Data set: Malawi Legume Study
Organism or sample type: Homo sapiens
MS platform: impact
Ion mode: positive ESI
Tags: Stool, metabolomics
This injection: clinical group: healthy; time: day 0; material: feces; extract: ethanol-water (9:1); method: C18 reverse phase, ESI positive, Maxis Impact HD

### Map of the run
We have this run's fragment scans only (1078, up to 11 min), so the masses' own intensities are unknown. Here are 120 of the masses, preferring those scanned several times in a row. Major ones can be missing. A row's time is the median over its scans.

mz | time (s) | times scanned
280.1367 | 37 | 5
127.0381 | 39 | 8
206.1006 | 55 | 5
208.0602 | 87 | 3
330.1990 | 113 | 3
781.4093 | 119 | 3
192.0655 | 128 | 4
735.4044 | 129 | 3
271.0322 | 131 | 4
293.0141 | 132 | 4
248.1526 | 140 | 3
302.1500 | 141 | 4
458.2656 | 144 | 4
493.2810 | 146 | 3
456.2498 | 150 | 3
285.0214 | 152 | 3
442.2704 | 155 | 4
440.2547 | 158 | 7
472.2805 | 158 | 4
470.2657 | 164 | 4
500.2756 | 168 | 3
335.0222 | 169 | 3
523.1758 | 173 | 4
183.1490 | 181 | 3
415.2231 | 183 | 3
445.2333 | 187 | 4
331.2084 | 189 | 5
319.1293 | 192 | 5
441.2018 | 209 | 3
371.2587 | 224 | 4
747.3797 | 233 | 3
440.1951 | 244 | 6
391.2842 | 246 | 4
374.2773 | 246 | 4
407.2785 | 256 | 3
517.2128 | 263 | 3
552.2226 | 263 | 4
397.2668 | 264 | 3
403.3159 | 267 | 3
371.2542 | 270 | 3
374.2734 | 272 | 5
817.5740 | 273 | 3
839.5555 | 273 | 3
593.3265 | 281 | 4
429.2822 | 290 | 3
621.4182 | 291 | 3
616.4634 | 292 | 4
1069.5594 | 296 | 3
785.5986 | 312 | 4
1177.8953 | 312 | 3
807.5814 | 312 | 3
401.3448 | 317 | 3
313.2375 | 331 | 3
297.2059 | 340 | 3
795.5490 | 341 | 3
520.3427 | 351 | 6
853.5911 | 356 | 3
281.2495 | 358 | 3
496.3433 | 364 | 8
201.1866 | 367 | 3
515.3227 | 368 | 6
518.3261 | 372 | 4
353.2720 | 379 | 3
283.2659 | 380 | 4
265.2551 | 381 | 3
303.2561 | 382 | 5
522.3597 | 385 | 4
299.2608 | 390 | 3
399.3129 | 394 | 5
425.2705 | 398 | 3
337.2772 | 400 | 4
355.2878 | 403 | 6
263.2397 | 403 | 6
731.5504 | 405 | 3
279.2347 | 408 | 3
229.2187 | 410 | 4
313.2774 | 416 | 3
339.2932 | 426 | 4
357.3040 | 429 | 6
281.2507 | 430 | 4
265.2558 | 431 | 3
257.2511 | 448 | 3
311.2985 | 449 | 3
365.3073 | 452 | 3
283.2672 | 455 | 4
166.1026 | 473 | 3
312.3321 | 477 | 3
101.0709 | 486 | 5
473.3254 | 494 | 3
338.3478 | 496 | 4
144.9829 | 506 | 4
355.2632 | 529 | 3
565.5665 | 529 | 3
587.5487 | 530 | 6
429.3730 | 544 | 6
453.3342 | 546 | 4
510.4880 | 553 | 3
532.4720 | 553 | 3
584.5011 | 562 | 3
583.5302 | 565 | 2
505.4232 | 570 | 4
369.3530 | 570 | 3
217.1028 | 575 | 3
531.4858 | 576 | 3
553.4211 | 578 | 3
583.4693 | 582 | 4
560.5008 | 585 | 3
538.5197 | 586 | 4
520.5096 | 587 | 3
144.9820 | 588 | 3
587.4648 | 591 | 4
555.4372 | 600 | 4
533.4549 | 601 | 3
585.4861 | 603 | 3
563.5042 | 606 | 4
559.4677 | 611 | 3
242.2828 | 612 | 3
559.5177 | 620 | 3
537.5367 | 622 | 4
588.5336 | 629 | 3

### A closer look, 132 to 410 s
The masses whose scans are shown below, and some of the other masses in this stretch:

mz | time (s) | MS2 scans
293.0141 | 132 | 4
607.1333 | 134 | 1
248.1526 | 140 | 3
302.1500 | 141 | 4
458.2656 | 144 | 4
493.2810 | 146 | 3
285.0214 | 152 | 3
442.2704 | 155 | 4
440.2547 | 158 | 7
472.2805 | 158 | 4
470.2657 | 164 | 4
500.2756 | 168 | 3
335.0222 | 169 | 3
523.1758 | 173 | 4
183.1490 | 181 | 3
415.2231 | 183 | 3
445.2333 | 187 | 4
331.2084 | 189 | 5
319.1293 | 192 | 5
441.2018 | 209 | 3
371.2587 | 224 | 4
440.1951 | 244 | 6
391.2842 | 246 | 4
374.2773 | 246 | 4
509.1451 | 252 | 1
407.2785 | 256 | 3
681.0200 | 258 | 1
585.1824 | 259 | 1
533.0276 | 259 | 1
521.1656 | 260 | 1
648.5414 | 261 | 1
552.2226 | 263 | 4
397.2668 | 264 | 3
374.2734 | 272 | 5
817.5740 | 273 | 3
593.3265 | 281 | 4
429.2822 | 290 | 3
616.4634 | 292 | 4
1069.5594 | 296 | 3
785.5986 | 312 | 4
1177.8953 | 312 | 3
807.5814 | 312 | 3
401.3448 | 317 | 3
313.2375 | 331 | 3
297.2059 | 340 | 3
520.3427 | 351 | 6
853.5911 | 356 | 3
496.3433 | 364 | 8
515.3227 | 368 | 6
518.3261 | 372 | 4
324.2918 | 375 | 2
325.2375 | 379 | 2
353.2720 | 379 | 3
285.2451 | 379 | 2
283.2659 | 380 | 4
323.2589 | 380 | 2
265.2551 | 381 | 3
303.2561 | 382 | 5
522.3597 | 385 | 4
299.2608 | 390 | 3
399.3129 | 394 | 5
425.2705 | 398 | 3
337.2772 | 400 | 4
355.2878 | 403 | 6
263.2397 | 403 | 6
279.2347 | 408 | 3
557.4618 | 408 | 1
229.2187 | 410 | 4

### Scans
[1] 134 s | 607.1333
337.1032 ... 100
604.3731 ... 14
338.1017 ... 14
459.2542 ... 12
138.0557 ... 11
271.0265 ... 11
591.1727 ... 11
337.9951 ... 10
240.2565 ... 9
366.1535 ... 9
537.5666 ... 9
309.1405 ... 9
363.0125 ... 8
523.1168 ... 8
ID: Fragments with one fitting formula: 138.0557 C7H8NO2+. No confident formula. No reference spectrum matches.

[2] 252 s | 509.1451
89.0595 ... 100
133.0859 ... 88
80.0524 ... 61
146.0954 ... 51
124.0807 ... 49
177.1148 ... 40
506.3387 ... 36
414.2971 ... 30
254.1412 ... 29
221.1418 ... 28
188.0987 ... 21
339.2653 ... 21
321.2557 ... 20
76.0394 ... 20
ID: Fragments with one fitting formula: 89.0595 C4H9O2+, 76.0394 C2H6NO2+. No confident formula. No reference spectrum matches.

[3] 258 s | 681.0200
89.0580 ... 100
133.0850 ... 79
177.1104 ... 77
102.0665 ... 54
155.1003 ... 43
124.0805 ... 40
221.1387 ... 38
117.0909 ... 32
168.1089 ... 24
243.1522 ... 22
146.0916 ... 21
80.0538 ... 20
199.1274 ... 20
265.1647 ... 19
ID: Fragments with one fitting formula: 146.0916 C5H12N3O2+. No confident formula. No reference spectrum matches.

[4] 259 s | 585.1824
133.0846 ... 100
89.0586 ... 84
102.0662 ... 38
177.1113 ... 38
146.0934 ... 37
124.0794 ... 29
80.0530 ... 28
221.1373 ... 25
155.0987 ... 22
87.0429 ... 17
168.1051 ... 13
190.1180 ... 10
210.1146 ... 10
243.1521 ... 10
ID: Fragments with one fitting formula: 89.0586 C4H9O2+, 87.0429 C4H7O2+. No confident formula. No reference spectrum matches.

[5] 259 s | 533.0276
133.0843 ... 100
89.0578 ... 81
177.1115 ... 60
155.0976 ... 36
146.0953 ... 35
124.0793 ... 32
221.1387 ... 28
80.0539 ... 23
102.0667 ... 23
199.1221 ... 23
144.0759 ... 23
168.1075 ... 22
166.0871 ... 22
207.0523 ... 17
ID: Fragments with one fitting formula: 144.0759 C5H10N3O2+. No confident formula. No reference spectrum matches.

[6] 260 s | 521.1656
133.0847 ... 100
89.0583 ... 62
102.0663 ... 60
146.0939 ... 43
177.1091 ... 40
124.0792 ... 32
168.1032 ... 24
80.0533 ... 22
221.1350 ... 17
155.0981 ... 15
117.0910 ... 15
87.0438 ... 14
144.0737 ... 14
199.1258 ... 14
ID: Fragments with one fitting formula: 168.1032 C9H14NO2+, 87.0438 C4H7O2+. No confident formula. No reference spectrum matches.

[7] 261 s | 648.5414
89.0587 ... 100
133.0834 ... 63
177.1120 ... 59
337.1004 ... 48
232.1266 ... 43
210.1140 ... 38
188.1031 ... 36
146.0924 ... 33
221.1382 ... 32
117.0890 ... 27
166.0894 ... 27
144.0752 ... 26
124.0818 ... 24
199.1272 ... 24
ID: Fragments with one fitting formula: 89.0587 C4H9O2+. No confident formula. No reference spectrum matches.

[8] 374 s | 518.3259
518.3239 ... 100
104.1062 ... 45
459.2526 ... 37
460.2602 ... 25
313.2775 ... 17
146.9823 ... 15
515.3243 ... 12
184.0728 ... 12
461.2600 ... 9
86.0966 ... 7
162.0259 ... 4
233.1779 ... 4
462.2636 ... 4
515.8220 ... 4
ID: Losses from the precursor: C3H9N to 459.2526. A weak lead: LPC 16:0, C24H50NO7P, [M+Na]+. A better scan would help confirm this.

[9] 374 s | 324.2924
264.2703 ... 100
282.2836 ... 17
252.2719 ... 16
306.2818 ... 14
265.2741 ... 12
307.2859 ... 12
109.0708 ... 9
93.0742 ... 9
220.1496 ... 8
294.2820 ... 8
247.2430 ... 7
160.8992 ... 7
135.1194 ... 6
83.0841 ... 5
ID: Losses from the precursor: H2O to 306.2818, C2H2O to 282.2836, C2H4O2 to 264.2703. Composition C20H38NO2+; not identified further. A better scan would help confirm this.

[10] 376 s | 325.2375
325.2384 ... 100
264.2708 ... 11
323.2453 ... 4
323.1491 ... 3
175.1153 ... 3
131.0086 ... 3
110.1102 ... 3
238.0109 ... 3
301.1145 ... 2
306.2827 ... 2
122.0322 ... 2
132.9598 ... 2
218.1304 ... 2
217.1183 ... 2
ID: No confident formula. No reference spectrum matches.

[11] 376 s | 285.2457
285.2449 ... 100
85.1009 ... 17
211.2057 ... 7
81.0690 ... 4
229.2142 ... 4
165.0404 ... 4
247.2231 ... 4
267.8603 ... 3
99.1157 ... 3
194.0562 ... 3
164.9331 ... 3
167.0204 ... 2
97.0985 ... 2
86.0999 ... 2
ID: Fragments with one fitting formula: 85.1009 C6H13+. No confident formula. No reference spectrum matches.

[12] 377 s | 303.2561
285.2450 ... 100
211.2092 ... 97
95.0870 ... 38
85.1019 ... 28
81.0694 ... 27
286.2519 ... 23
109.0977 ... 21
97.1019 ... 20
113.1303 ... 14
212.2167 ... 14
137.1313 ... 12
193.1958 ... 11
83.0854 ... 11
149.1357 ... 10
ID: Losses from the precursor: H2O to 285.2450. Fragments with one fitting formula: 97.1019 C7H13+, 85.1019 C6H13+, 83.0854 C6H11+. No confident formula. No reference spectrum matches.

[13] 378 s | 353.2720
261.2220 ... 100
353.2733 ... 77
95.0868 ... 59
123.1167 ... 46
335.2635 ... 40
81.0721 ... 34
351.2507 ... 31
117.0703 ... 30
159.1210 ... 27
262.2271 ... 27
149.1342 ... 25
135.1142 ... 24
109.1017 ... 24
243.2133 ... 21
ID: Fragments with one fitting formula: 123.1167 C9H15+, 117.0703 C9H9+, 109.1017 C8H13+, 95.0868 C7H11+. No confident formula. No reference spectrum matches.

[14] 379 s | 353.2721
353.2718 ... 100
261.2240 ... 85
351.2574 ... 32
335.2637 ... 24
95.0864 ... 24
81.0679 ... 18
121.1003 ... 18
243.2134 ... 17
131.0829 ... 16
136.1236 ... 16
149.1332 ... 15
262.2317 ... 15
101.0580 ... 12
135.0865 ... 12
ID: Composition C21H37O4+; not identified further. A better scan would help confirm this.

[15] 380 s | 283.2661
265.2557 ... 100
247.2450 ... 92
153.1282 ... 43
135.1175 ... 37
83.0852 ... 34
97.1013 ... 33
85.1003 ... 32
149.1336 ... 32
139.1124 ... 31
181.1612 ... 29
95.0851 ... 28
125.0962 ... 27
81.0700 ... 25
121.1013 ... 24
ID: Losses from the precursor: H2O to 265.2557, 2 H2O to 247.2450. Assigned ions: 153.1282 C10H17O+, 135.1175 C10H15+, 83.0852 C6H11+. Composition C18H35O2+; not identified further.

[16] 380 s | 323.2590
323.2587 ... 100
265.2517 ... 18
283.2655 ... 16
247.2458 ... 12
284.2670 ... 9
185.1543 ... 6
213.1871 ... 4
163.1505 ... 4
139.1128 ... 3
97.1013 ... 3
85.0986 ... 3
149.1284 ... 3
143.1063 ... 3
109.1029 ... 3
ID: Composition C20H35O3+; not identified further. A better scan would help confirm this.
Chance of each structure for C20H34O3 [M+H]+:
oxiren-2-yl (Z)-octadec-9-enoate, CCCCCCCCC=CCCCCCCCC(=O)OC1=CO1, p=19%
3-[(E)-hexadec-1-enyl]oxolane-2,5-dione, CCCCCCCCCCCCCCC=CC1CC(=O)OC1=O, p=9%
3-hexadec-8-enyloxolane-2,5-dione, CCCCCCCC=CCCCCCCCC1CC(=O)OC1=O, p=3%
none of these, p=69%

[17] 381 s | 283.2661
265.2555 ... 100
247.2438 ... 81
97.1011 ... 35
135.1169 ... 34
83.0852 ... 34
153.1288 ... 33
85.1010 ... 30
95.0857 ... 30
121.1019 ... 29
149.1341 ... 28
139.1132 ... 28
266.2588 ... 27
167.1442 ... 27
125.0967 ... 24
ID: Losses from the precursor: H2O to 265.2555, 2 H2O to 247.2438. Assigned ions: 247.2438 C18H31+, 153.1288 C10H17O+, 135.1169 C10H15+, 97.1011 C7H13+, 85.1010 C6H13+, 83.0852 C6H11+. Composition C18H35O2+; not identified further.

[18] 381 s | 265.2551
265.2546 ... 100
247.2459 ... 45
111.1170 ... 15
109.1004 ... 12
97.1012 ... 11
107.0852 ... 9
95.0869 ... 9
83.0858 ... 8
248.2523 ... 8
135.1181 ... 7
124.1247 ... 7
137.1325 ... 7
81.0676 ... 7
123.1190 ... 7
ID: Losses from the precursor: H2O to 247.2459. Composition C18H33O+; not identified further. A better scan would help confirm this.

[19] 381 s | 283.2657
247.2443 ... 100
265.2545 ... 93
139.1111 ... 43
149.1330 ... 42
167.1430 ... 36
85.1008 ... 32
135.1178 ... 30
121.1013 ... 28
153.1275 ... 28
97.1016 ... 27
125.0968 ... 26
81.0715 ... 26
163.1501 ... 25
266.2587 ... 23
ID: Losses from the precursor: H2O to 265.2545, 2 H2O to 247.2443. Assigned product ions: 265.2545 C18H33O+, 149.1330 C11H17+, 139.1111 C9H15O+. Composition C18H35O2+; not identified further.

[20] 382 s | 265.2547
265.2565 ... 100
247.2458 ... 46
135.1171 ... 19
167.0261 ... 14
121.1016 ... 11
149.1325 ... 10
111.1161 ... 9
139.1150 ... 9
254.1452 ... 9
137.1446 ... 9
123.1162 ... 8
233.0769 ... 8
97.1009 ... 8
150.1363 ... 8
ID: Fragments with one fitting formula: 149.1325 C11H17+, 135.1171 C10H15+, 121.1016 C9H13+. No confident formula. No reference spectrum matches.

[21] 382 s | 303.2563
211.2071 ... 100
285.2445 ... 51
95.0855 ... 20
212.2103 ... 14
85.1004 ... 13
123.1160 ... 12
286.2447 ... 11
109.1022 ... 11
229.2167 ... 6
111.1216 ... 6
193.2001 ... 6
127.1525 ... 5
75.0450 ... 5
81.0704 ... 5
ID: Losses from the precursor: H2O to 285.2445. Assigned ions: 285.2445 C17H33O3+, 211.2071 C14H27O+, 95.0855 C7H11+. A weak lead: MG 14:0, C17H34O4, [M+H]+.

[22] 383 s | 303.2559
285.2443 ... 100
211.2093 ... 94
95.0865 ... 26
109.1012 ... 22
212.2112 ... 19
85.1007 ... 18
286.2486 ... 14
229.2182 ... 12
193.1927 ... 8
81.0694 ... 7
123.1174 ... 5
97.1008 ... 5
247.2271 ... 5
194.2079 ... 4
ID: Losses from the precursor: H2O to 285.2443. Fragment formulas: 285.2443 C17H33O3+, 95.0865 C7H11+. A weak lead: MG 14:0, C17H34O4, [M+H]+.

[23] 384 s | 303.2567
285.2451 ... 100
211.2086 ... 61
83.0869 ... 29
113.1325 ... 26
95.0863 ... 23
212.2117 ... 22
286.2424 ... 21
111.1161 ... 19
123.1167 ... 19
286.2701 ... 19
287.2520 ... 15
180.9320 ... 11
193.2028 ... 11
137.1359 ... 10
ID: Losses from the precursor: H2O to 285.2451. Fragments with one fitting formula: 113.1325 C8H17+, 111.1161 C8H15+, 95.0863 C7H11+. No confident formula. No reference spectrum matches.

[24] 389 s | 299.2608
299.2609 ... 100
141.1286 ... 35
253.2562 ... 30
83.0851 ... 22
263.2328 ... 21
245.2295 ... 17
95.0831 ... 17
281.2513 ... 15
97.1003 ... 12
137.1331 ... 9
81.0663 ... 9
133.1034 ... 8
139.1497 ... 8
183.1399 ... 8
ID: Losses from the precursor: H2O to 281.2513, CH2O2 to 253.2562, 3 H2O to 245.2295. Composition C18H35O3+; not identified further. A better scan would help confirm this.

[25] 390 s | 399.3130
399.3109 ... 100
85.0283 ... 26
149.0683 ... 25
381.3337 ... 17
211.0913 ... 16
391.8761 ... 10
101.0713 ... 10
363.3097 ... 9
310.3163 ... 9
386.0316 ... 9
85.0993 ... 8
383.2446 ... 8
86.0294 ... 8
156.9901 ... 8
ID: Fragments with one fitting formula: 101.0713 C4H9N2O+, 85.0283 C4H5O2+. No confident formula. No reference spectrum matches.

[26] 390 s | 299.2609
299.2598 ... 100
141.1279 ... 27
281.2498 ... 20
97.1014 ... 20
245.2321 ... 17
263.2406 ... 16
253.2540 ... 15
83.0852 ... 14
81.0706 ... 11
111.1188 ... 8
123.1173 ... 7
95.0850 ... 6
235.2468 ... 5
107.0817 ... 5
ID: Losses from the precursor: H2O to 281.2498, 2 H2O to 263.2406, CH2O2 to 253.2540. Fragments: 281.2498 C18H33O2+, 253.2540 C17H33O+, 141.1279 C9H17O+, 97.1014 C7H13+. C18H35O3+; most likely C18H34O3 as [M+H]+. No structure assigned.
Chance of each structure for C18H34O3 [M+H]+:
10-Oxooctadecanoic acid, CCCCCCCCC(=O)CCCCCCCCC(=O)O, p=26%
FA 18:1+1O, CCCCCCCCC1OC1CCCCCCCC(=O)O, p=5%
none of these, p=69%

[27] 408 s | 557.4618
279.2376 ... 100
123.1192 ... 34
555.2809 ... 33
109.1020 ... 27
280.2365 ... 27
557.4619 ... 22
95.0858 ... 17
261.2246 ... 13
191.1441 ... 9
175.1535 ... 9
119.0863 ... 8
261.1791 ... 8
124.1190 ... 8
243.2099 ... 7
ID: Fragments with one fitting formula: 119.0863 C9H11+, 109.1020 C8H13+, 95.0858 C7H11+. No confident formula. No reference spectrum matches.

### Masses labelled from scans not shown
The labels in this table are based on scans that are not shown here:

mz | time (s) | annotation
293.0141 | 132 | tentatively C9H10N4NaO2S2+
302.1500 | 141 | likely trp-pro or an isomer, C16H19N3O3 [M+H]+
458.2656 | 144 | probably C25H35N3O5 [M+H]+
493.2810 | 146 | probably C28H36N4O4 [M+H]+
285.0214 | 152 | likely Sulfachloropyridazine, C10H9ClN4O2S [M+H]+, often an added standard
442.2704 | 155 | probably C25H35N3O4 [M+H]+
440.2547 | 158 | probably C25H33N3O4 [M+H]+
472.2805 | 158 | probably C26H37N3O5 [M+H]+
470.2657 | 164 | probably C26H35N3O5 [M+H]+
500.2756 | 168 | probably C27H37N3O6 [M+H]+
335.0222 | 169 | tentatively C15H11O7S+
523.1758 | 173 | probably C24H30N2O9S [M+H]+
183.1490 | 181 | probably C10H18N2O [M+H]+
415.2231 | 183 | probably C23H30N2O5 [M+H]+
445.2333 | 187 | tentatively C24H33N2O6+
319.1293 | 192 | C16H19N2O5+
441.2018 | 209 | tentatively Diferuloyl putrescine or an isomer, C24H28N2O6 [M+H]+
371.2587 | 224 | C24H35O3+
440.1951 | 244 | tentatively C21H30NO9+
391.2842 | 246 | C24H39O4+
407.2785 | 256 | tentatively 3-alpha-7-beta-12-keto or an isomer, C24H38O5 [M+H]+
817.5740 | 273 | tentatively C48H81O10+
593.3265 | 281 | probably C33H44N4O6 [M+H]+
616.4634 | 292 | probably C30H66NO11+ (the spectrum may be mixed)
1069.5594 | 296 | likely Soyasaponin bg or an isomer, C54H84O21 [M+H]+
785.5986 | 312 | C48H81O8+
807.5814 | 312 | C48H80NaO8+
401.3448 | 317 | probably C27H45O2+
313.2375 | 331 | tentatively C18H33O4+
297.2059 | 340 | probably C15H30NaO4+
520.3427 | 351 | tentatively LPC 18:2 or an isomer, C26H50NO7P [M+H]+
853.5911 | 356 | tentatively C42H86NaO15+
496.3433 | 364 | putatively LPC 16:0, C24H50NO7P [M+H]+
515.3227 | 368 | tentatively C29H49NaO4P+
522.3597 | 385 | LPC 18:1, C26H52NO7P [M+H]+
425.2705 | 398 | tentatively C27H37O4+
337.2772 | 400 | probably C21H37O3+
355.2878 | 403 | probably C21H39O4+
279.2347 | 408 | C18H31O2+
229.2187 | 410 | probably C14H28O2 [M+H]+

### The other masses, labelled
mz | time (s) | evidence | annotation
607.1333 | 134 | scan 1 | unassigned
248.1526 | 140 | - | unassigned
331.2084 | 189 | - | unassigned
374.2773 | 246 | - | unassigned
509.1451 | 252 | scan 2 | unassigned
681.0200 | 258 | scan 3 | unassigned
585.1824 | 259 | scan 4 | unassigned
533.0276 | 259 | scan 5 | unassigned
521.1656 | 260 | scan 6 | unassigned
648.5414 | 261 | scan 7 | unassigned
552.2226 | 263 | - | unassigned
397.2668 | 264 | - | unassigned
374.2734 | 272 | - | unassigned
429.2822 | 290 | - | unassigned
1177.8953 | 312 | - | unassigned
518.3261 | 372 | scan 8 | tentatively LPC 16:0, C24H50NO7P [M+Na]+
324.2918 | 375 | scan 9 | probably C20H38NO2+
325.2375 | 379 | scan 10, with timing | probably [M+Na]+ of the molecule that gives 303.2561 (tentatively MG 14:0)
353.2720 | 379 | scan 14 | probably C21H37O4+
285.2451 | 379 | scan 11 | unassigned
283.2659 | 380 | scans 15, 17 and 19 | C18H35O2+
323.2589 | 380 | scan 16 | probably C20H35O3+
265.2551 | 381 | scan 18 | probably C18H33O+
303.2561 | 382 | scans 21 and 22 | tentatively MG 14:0, C17H34O4 [M+H]+
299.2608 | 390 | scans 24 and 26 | probably C18H34O3 [M+H]+
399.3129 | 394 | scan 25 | unassigned
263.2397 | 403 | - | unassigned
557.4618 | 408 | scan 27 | unassigned

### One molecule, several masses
- At 382 s, 2 masses probably come from one molecule, tentatively MG 14:0 (C17H34O4): 303.2561 [M+H]+ and 325.2375 [M+Na]+.